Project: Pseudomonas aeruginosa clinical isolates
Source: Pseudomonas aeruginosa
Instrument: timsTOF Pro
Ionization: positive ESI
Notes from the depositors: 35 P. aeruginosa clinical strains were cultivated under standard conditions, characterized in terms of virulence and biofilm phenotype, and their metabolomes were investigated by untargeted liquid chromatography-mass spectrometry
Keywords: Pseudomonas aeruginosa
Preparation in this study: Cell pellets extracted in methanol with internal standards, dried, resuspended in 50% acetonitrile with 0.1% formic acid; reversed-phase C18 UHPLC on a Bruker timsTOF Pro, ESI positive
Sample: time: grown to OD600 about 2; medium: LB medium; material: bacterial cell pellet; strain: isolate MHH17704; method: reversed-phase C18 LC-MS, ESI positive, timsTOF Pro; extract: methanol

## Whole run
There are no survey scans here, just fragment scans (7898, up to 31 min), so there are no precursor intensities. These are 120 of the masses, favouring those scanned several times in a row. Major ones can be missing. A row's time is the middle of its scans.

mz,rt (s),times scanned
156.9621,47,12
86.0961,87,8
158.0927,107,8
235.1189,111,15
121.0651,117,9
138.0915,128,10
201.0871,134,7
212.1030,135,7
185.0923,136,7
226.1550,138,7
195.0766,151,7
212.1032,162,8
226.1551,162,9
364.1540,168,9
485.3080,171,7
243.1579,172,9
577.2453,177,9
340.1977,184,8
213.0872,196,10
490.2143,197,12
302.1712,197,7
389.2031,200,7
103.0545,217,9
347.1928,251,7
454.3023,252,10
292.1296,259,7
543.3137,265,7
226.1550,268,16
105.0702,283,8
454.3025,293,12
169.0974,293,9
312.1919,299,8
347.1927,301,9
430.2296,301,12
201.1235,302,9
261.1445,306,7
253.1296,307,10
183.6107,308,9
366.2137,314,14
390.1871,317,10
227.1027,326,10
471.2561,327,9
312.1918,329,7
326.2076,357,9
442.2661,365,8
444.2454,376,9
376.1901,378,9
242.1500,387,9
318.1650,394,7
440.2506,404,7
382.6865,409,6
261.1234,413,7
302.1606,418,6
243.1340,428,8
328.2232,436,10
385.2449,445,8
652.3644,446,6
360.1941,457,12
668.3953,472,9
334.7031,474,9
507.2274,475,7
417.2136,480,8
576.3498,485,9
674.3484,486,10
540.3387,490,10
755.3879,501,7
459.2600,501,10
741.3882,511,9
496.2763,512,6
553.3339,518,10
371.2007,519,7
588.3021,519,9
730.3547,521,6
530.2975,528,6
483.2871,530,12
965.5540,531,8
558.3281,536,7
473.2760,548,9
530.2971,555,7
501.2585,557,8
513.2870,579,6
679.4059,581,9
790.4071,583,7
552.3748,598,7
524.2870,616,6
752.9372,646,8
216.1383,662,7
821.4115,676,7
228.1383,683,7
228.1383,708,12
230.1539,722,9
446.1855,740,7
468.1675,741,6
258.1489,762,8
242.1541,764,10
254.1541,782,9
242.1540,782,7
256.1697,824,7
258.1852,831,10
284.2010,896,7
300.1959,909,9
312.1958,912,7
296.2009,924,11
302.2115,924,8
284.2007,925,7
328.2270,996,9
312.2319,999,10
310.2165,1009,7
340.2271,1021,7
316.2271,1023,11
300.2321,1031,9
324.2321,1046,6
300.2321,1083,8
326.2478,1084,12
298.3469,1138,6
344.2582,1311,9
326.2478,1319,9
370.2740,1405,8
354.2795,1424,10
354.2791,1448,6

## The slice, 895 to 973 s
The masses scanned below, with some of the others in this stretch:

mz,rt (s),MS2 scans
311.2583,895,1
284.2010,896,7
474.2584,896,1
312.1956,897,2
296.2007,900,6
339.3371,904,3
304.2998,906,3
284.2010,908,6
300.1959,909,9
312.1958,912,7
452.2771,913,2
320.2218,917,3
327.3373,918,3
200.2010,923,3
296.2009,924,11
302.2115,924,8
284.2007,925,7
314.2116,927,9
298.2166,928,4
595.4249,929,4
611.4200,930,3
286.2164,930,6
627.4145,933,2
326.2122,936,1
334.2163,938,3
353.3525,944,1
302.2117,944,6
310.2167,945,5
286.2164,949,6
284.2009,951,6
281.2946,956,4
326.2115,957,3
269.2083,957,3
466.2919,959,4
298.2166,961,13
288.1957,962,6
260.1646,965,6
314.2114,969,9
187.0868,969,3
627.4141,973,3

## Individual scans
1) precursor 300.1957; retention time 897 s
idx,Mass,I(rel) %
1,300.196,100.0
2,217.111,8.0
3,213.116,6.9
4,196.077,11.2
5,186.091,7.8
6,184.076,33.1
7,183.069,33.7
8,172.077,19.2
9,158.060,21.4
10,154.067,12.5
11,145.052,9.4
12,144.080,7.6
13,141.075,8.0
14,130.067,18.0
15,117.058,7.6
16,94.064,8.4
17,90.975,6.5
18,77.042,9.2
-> Candidate ion formulas, none certain: C19H26NO2+ 0.88. Top candidate: [M+H]+ of C19H25NO2. If C19H26NO2+: assigned product ions: 186.091 C12H12NO+, 184.076 C12H10NO+, 172.077 C11H10NO+, 158.060 C10H8NO+, 144.080 C10H10N+, 94.064 C6H8N+.

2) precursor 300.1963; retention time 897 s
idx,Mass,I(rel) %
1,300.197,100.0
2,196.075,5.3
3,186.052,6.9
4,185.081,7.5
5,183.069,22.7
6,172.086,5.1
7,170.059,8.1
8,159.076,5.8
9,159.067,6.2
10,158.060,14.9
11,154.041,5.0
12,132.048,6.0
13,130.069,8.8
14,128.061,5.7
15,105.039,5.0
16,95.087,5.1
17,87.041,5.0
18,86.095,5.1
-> Composition C19H26NO2+; not identified further. A better scan would help confirm this.

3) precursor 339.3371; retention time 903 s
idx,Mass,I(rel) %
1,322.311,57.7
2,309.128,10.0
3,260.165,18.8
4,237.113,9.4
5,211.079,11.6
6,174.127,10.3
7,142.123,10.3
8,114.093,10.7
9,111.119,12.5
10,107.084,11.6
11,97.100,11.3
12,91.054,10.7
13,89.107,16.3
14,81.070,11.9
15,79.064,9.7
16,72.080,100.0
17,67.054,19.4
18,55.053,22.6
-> Tentatively the lipid FA 17:1 amide of putrescine (C21H42N2O, [M+H]+).
Annotated peaks:
  67.054 C5H7+
  72.080 C4H10N+
  81.070 C6H9+
  89.107 C4H13N2+
  91.054 C7H7+
  142.123 C8H16NO+
  322.311 C21H40NO+ loss of NH3

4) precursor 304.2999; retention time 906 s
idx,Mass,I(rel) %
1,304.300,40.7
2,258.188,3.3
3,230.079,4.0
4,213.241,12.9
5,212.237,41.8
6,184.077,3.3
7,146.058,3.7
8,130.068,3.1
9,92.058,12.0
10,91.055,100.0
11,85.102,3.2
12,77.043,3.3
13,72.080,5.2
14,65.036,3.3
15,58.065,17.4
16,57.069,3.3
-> [M]+ of C21H38N: Benzododecinium, CCCCCCCCCCCC[N+](C)(C)Cc1ccccc1, or an isomer much like it. Likely class: Benzene and substituted derivatives. A better scan would help confirm this.
Annotated peaks:
  58.065 C3H8N+
  91.055 C7H7+
  212.237 C14H30N+ loss of C7H8
  304.300 precursor

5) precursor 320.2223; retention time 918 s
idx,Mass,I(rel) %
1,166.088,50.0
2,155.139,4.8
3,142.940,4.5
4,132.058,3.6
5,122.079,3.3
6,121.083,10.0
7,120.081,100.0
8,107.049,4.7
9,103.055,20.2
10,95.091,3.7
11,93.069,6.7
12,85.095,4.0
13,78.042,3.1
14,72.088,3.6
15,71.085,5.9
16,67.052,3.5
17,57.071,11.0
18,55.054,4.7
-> Likely Phe-C10:0, CCCCCCCCCC(=O)NC(Cc1ccccc1)C(=O)O (C19H29NO3, [M+H]+). Likely class: Carboxylic acids and derivatives.
Annotated peaks:
  55.054 C4H7+
  57.071 C4H9+ (*CCCC)
  71.085 C5H11+ (*CCCCC)
  93.069 C7H9+
  103.055 C8H7+
  107.049 C7H7O+
  120.081 C8H10N+ phenylalanine immonium
Candidates for C19H29NO3 [M+H]+, with the chance of each:
  Phe-C10:0, CCCCCCCCCC(=O)NC(Cc1ccccc1)C(=O)O (0.74)
  something else (0.26)

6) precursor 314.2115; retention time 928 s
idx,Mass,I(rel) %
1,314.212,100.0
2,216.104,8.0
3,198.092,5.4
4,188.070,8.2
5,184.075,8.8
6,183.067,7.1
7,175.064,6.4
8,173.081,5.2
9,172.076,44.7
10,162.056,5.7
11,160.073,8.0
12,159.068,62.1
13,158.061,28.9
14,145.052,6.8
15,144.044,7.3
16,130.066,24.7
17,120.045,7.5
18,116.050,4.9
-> Composition C20H28NO2+; not identified further. Likely class: Quinolines and derivatives.
Annotated peaks:
  116.050 C8H6N+
  120.045 C7H6NO+
  130.066 C9H8N+
  144.044 C9H6NO+
  145.052 C9H7NO+•
  158.061 C10H8NO+
  159.068 C10H9NO+•
  162.056 C9H8NO2+
  172.076 C11H10NO+
  175.064 C10H9NO2+•
  183.067 C12H9NO+•
  184.075 C12H10NO+
  188.070 C11H10NO2+
  198.092 C13H12NO+
  314.212 precursor

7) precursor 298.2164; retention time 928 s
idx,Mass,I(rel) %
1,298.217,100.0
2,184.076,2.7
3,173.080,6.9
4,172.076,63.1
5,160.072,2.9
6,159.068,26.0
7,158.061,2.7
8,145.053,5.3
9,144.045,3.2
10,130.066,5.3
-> Composition C20H28NO+; not identified further. Likely class: Quinolines and derivatives.
Annotated peaks:
  130.066 C9H8N+
  144.045 C9H6NO+
  158.061 C10H8NO+
  159.068 C10H9NO+•
  172.076 C11H10NO+
  184.076 C12H10NO+
  298.217 precursor

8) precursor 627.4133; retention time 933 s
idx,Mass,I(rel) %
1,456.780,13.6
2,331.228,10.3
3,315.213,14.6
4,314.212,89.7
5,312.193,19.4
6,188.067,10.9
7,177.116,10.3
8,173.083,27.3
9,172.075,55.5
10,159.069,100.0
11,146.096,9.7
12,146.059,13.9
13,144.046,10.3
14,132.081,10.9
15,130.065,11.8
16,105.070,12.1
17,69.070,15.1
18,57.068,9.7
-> The ion at 314.212 would be the monomer if this is a proton-bound dimer. Small ions: 132.081 C9H10N+, 105.070 C8H9+, 69.070 C5H9+.

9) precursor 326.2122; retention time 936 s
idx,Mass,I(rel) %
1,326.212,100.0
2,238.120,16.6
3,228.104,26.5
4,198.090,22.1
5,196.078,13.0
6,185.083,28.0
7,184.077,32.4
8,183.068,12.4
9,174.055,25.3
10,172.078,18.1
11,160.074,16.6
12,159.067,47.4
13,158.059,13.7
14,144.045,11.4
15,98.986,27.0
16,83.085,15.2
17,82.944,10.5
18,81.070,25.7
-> Small ions: 83.085 C6H11+, 81.070 C6H9+.

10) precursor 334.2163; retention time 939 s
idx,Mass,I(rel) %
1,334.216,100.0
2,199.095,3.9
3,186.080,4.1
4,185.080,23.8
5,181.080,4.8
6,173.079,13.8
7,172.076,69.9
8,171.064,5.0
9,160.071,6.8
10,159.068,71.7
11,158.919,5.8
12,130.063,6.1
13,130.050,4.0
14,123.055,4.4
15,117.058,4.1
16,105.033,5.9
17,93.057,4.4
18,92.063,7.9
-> Tentative composition C23H28NO+.
Annotated peaks:
  92.063 C7H8+•
  105.033 C7H5O+
  159.068 C10H9NO+•
  172.076 C11H10NO+
  334.216 precursor

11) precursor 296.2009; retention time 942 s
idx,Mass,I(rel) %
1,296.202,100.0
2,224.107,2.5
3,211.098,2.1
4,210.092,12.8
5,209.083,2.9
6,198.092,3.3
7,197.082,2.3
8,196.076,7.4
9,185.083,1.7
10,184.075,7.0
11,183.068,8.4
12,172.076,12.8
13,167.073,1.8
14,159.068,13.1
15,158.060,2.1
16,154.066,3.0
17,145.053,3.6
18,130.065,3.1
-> Precursor ion composition C20H26NO+; no structure assigned.
Annotated peaks:
  130.065 C9H8N+
  145.053 C9H7NO+•
  154.066 C11H8N+
  158.060 C10H8NO+
  159.068 C10H9NO+•
  167.073 C12H9N+•
  172.076 C11H10NO+
  183.068 C12H9NO+•
  184.075 C12H10NO+
  185.083 C12H11NO+•
  196.076 C13H10NO+
  198.092 C13H12NO+ loss of C7H14
  210.092 C14H12NO+ loss of C6H14
  224.107 C15H14NO+ loss of C5H12
  296.202 precursor

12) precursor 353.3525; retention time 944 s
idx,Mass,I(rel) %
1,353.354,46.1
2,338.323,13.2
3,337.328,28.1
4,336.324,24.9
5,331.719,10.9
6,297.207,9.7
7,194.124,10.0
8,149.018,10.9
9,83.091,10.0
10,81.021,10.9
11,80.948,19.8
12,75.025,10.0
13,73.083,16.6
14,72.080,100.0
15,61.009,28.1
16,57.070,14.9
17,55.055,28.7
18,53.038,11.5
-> Likely formula C22H44N2O ([M+H]+, ion C22H45N2O+).

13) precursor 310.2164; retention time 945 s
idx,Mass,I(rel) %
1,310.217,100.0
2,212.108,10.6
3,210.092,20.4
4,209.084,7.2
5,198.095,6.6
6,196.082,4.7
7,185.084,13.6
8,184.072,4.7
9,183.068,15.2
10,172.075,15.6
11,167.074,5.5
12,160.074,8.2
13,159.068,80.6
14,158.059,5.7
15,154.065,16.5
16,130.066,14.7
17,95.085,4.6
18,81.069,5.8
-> Likely formula C21H27NO ([M+H]+, ion C21H28NO+). Likely class: Quinolines and derivatives.
Annotated peaks:
  81.069 C6H9+
  95.085 C7H11+
  130.066 C9H8N+
  154.065 C11H8N+
  159.068 C10H9NO+•
  172.075 C11H10NO+
  183.068 C12H9NO+•
  185.084 C12H11NO+•
  210.092 C14H12NO+
  212.108 C14H14NO+ loss of C7H14
  310.217 precursor

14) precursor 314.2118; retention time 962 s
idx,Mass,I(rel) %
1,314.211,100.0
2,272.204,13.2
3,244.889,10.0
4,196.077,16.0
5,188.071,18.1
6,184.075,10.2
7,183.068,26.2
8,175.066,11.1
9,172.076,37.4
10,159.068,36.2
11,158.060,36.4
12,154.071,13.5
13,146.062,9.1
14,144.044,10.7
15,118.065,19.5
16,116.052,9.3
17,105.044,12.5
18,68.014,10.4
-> Likely formula C20H27NO2 ([M+H]+, ion C20H28NO2+). Likely class: Quinolines and derivatives.
Annotated peaks:
  68.014 C3H2NO+
  118.065 C8H8N+
  144.044 C9H6NO+
  158.060 C10H8NO+
  159.068 C10H9NO+•
  172.076 C11H10NO+
  183.068 C12H9NO+•
  184.075 C12H10NO+
  188.071 C11H10NO2+
  314.211 precursor
Candidates for C20H27NO2 [M+H]+, with the chance of each:
  1-hydroxy-2-[(Z)-undec-4-enyl]quinolin-4-one, CCCCCCC=CCCCc1cc(=O)c2ccccc2n1O (0.15)
  2-((Z)-undec-4'-enyl)-4-hydroxyquinoline N-oxide, CCCCCCC=CCCCc1cc(O)c2ccccc2[n+]1[O-] (0.09)
  something else (0.76)

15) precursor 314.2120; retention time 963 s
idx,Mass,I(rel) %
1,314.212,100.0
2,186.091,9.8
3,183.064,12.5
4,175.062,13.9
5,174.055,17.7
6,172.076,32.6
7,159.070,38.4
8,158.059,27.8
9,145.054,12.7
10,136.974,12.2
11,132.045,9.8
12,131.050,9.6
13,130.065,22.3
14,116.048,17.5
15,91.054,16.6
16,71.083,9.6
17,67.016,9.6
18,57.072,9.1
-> Tentative composition C20H28NO2+.

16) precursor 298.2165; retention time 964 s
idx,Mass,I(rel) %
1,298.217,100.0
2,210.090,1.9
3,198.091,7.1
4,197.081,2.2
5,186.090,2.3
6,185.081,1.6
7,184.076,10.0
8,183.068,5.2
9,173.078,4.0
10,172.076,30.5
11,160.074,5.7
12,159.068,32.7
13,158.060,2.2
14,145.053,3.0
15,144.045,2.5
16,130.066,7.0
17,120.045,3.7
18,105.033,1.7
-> Candidate ion formulas, none certain: C20H28NO+ 0.88. Top candidate: [M+H]+ of C20H27NO. If C20H28NO+: assigned ions: 198.091 C13H12NO+, 184.076 C12H10NO+, 172.076 C11H10NO+, 158.060 C10H8NO+, 144.045 C9H6NO+, 130.066 C9H8N+, 120.045 C7H6NO+, 105.033 C7H5O+.

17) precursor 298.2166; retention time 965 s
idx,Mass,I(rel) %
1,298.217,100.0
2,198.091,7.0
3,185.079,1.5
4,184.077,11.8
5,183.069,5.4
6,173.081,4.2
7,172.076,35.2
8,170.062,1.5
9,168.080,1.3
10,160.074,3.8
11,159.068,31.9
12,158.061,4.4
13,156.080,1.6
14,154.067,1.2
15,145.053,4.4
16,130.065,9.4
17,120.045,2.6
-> Candidate ion formulas, none certain: C20H28NO+ 0.91. Top candidate: [M+H]+ of C20H27NO. If C20H28NO+: fragment formulas: 198.091 C13H12NO+, 184.077 C12H10NO+, 172.076 C11H10NO+, 158.061 C10H8NO+, 156.080 C11H10N+, 130.065 C9H8N+, 120.045 C7H6NO+.

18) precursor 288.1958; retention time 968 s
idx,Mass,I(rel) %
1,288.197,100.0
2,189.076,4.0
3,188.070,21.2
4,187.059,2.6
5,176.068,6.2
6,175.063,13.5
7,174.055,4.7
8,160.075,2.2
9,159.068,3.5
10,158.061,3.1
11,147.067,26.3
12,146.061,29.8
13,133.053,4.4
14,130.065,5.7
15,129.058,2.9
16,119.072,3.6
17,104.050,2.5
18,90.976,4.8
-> Composition C18H26NO2+; not identified further. A better scan would help confirm this.
Annotated peaks:
  104.050 C7H6N+
  119.072 C8H9N+•
  130.065 C9H8N+
  146.061 C9H8NO+
  147.067 C9H9NO+•
  159.068 C10H9NO+•
  160.075 C10H10NO+
  174.055 C10H8NO2+
  175.063 C10H9NO2+•
  188.070 C11H10NO2+
  288.197 precursor

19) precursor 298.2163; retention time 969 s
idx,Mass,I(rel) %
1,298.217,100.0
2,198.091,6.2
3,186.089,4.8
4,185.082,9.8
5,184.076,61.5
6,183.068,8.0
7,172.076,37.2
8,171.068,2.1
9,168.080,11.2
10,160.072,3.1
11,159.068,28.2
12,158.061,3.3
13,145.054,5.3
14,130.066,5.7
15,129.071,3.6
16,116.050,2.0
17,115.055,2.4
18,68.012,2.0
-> Candidate ion formulas, none certain: C20H28NO+ 0.85. Top candidate: [M+H]+ of C20H27NO. If C20H28NO+: fragments: 198.091 C13H12NO+, 184.076 C12H10NO+, 172.076 C11H10NO+, 130.066 C9H8N+, 129.071 C10H9+.

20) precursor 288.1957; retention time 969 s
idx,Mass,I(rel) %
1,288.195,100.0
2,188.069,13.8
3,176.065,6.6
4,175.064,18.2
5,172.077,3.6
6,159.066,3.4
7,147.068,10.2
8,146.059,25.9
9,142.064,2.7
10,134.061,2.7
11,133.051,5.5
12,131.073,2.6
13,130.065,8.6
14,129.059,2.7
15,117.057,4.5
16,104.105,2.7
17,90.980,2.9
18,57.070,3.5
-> Composition C18H26NO2+; not identified further. A better scan would help confirm this.

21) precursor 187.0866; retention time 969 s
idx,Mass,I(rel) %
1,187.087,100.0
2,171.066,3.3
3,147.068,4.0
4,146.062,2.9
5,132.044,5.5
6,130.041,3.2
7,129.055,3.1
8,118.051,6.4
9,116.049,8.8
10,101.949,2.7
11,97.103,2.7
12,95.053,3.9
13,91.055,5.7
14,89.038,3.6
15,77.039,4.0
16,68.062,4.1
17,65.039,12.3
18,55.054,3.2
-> Likely formula C11H10N2O ([M+H]+, ion C11H11N2O+).
Annotated peaks:
  55.054 C4H7+
  65.039 C5H5+
  77.039 C6H5+
  89.038 C7H5+ loss of C4H6N2O
  116.049 C8H6N+ loss of C3H5NO
  130.041 C9H6O+•
  147.068 C9H9NO+•
  187.087 precursor
Candidates for C11H10N2O [M+H]+, with the chance of each:
  6-hydroxy-1-methylindole-3-acetonitrile, Cn1cc(CC#N)c2ccc(O)cc21 (0.08)
  3-(2-methyl-1,3-benzoxazol-5-yl)propanenitrile, Cc1nc2cc(CCC#N)ccc2o1 (0.04)
  something else (0.88)

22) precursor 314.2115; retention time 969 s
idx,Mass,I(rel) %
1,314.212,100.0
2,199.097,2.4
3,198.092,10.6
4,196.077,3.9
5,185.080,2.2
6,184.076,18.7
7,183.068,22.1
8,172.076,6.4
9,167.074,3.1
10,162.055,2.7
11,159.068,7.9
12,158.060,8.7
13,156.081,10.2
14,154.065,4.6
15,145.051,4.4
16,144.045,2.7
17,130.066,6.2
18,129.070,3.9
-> Small ions: 156.081 C11H10N+, 130.066 C9H8N+, 129.070 C10H9+. Commonly read as 130.066 (indole methylene), though other structures fit.

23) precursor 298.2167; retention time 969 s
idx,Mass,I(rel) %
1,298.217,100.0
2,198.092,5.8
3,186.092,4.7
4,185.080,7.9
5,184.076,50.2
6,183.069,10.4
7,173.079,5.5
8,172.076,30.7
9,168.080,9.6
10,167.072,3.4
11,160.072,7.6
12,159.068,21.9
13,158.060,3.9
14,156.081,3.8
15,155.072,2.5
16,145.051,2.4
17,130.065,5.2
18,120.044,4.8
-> Candidate ion formulas, none certain: C20H28NO+ 0.88. Top candidate: [M+H]+ of C20H27NO. If C20H28NO+: fragment formulas: 198.092 C13H12NO+, 186.092 C12H12NO+, 184.076 C12H10NO+, 172.076 C11H10NO+, 168.080 C12H10N+, 158.060 C10H8NO+, 156.081 C11H10N+, 130.065 C9H8N+, 120.044 C7H6NO+.

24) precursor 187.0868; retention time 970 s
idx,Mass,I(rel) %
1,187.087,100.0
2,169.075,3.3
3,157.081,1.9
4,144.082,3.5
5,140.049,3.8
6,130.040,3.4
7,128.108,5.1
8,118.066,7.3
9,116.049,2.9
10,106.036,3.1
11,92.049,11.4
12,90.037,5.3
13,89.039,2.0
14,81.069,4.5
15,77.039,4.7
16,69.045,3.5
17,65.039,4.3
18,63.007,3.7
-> Likely formula C11H10N2O ([M+H]+, ion C11H11N2O+).
Annotated peaks:
  65.039 C5H5+
  69.045 C3H5N2+
  77.039 C6H5+
  89.039 C7H5+ loss of C4H6N2O
  92.049 C6H6N+ loss of C5H5NO
  116.049 C8H6N+ loss of C3H5NO
  118.066 C8H8N+ loss of C3H3NO
  140.049 C10H6N+ loss of CH5NO
  144.082 C10H10N+ loss of HNCO
  187.087 precursor
Candidates for C11H10N2O [M+H]+, with the chance of each:
  Deoxyvasicinone, O=c1c2ccccc2nc2n1CCC2 (0.34)
  4-indazol-1-ylbut-3-en-2-one, CC(=O)C=Cn1ncc2ccccc21 (0.07)
  1,3-dihydro-[1,4]oxazepino[4,3-a]benzimidazole, C1=Cn2c(nc3ccccc32)COC1 (0.04)
  something else (0.55)

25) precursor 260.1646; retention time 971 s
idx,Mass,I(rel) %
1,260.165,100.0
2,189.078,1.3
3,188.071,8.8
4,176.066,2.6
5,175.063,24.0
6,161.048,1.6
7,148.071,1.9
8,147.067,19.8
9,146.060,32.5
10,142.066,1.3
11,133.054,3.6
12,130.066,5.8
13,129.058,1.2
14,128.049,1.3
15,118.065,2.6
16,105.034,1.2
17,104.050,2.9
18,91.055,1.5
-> Likely 2-heptyl-3-hydroxy-4(1H)-Quinolone, CCCCCCCc1nc2ccccc2c(O)c1O (C16H21NO2, [M+H]+). Likely class: Quinolines and derivatives.
Annotated peaks:
  91.055 C7H7+
  104.050 C7H6N+
  118.065 C8H8N+
  128.049 C9H6N+
  130.066 C9H8N+
  146.060 C9H8NO+
  147.067 C9H9NO+•
  175.063 C10H9NO2+•
  188.071 C11H10NO2+ (*CCc1nc2ccccc2c(O)c1O)
  260.165 precursor
Candidates for C16H21NO2 [M+H]+, with the chance of each:
  2-heptyl-3-hydroxy-4(1H)-Quinolone, CCCCCCCc1nc2ccccc2c(O)c1O (0.70)
  something else (0.30)

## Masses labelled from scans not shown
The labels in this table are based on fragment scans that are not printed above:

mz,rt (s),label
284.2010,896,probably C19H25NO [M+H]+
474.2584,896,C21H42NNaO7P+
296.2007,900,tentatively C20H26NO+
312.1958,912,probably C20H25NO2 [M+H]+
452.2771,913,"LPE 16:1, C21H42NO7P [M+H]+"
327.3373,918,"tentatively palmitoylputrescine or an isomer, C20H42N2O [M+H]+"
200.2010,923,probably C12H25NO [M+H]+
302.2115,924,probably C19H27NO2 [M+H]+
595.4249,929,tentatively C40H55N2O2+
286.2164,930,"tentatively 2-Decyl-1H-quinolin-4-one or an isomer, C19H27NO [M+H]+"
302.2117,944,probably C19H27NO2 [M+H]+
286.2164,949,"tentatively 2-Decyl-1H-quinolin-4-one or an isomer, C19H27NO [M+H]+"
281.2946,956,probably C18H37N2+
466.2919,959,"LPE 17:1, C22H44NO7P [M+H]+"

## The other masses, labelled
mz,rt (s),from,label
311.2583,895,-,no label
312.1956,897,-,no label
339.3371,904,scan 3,"tentatively FA 17:1 amide of putrescine, C21H42N2O [M+H]+, usually a lab contaminant"
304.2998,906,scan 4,"likely Benzododecinium or an isomer, C21H38N [M]+, usually a lab contaminant"
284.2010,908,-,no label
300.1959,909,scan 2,probably C19H26NO2+
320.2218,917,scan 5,"likely Phe-C10:0, C19H29NO3 [M+H]+"
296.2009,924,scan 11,C20H26NO+
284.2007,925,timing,probably [M+H-H2O]+ of the molecule that gives 302.2115 (C19H27NO2)
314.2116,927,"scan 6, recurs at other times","C20H28NO2+ (perhaps background, or a peak's tail)"
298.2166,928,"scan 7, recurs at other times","C20H28NO+ (perhaps background, or a peak's tail)"
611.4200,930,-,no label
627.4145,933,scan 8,no label
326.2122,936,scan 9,no label
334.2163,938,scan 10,tentatively C23H28NO+
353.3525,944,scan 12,probably C22H44N2O [M+H]+
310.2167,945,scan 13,probably C21H27NO [M+H]+
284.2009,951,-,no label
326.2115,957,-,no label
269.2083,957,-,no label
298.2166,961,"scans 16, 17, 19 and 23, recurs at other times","no label (perhaps background, or a peak's tail)"
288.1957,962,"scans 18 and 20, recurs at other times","probably C18H26NO2+ (perhaps background, or a peak's tail)"
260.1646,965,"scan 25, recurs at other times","likely 2-heptyl-3-hydroxy-4(1H)-Quinolone, C16H21NO2 [M+H]+ (perhaps background, or a peak's tail)"
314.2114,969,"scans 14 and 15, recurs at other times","probably C20H27NO2 [M+H]+ (perhaps background, or a peak's tail)"
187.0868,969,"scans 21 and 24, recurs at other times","probably C11H10N2O [M+H]+ (perhaps background, or a peak's tail)"
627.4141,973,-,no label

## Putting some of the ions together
- At 924 s, 2 masses probably come from one molecule, C19H27NO2: 302.2115 [M+H]+ and 284.2007 [M+H-H2O]+.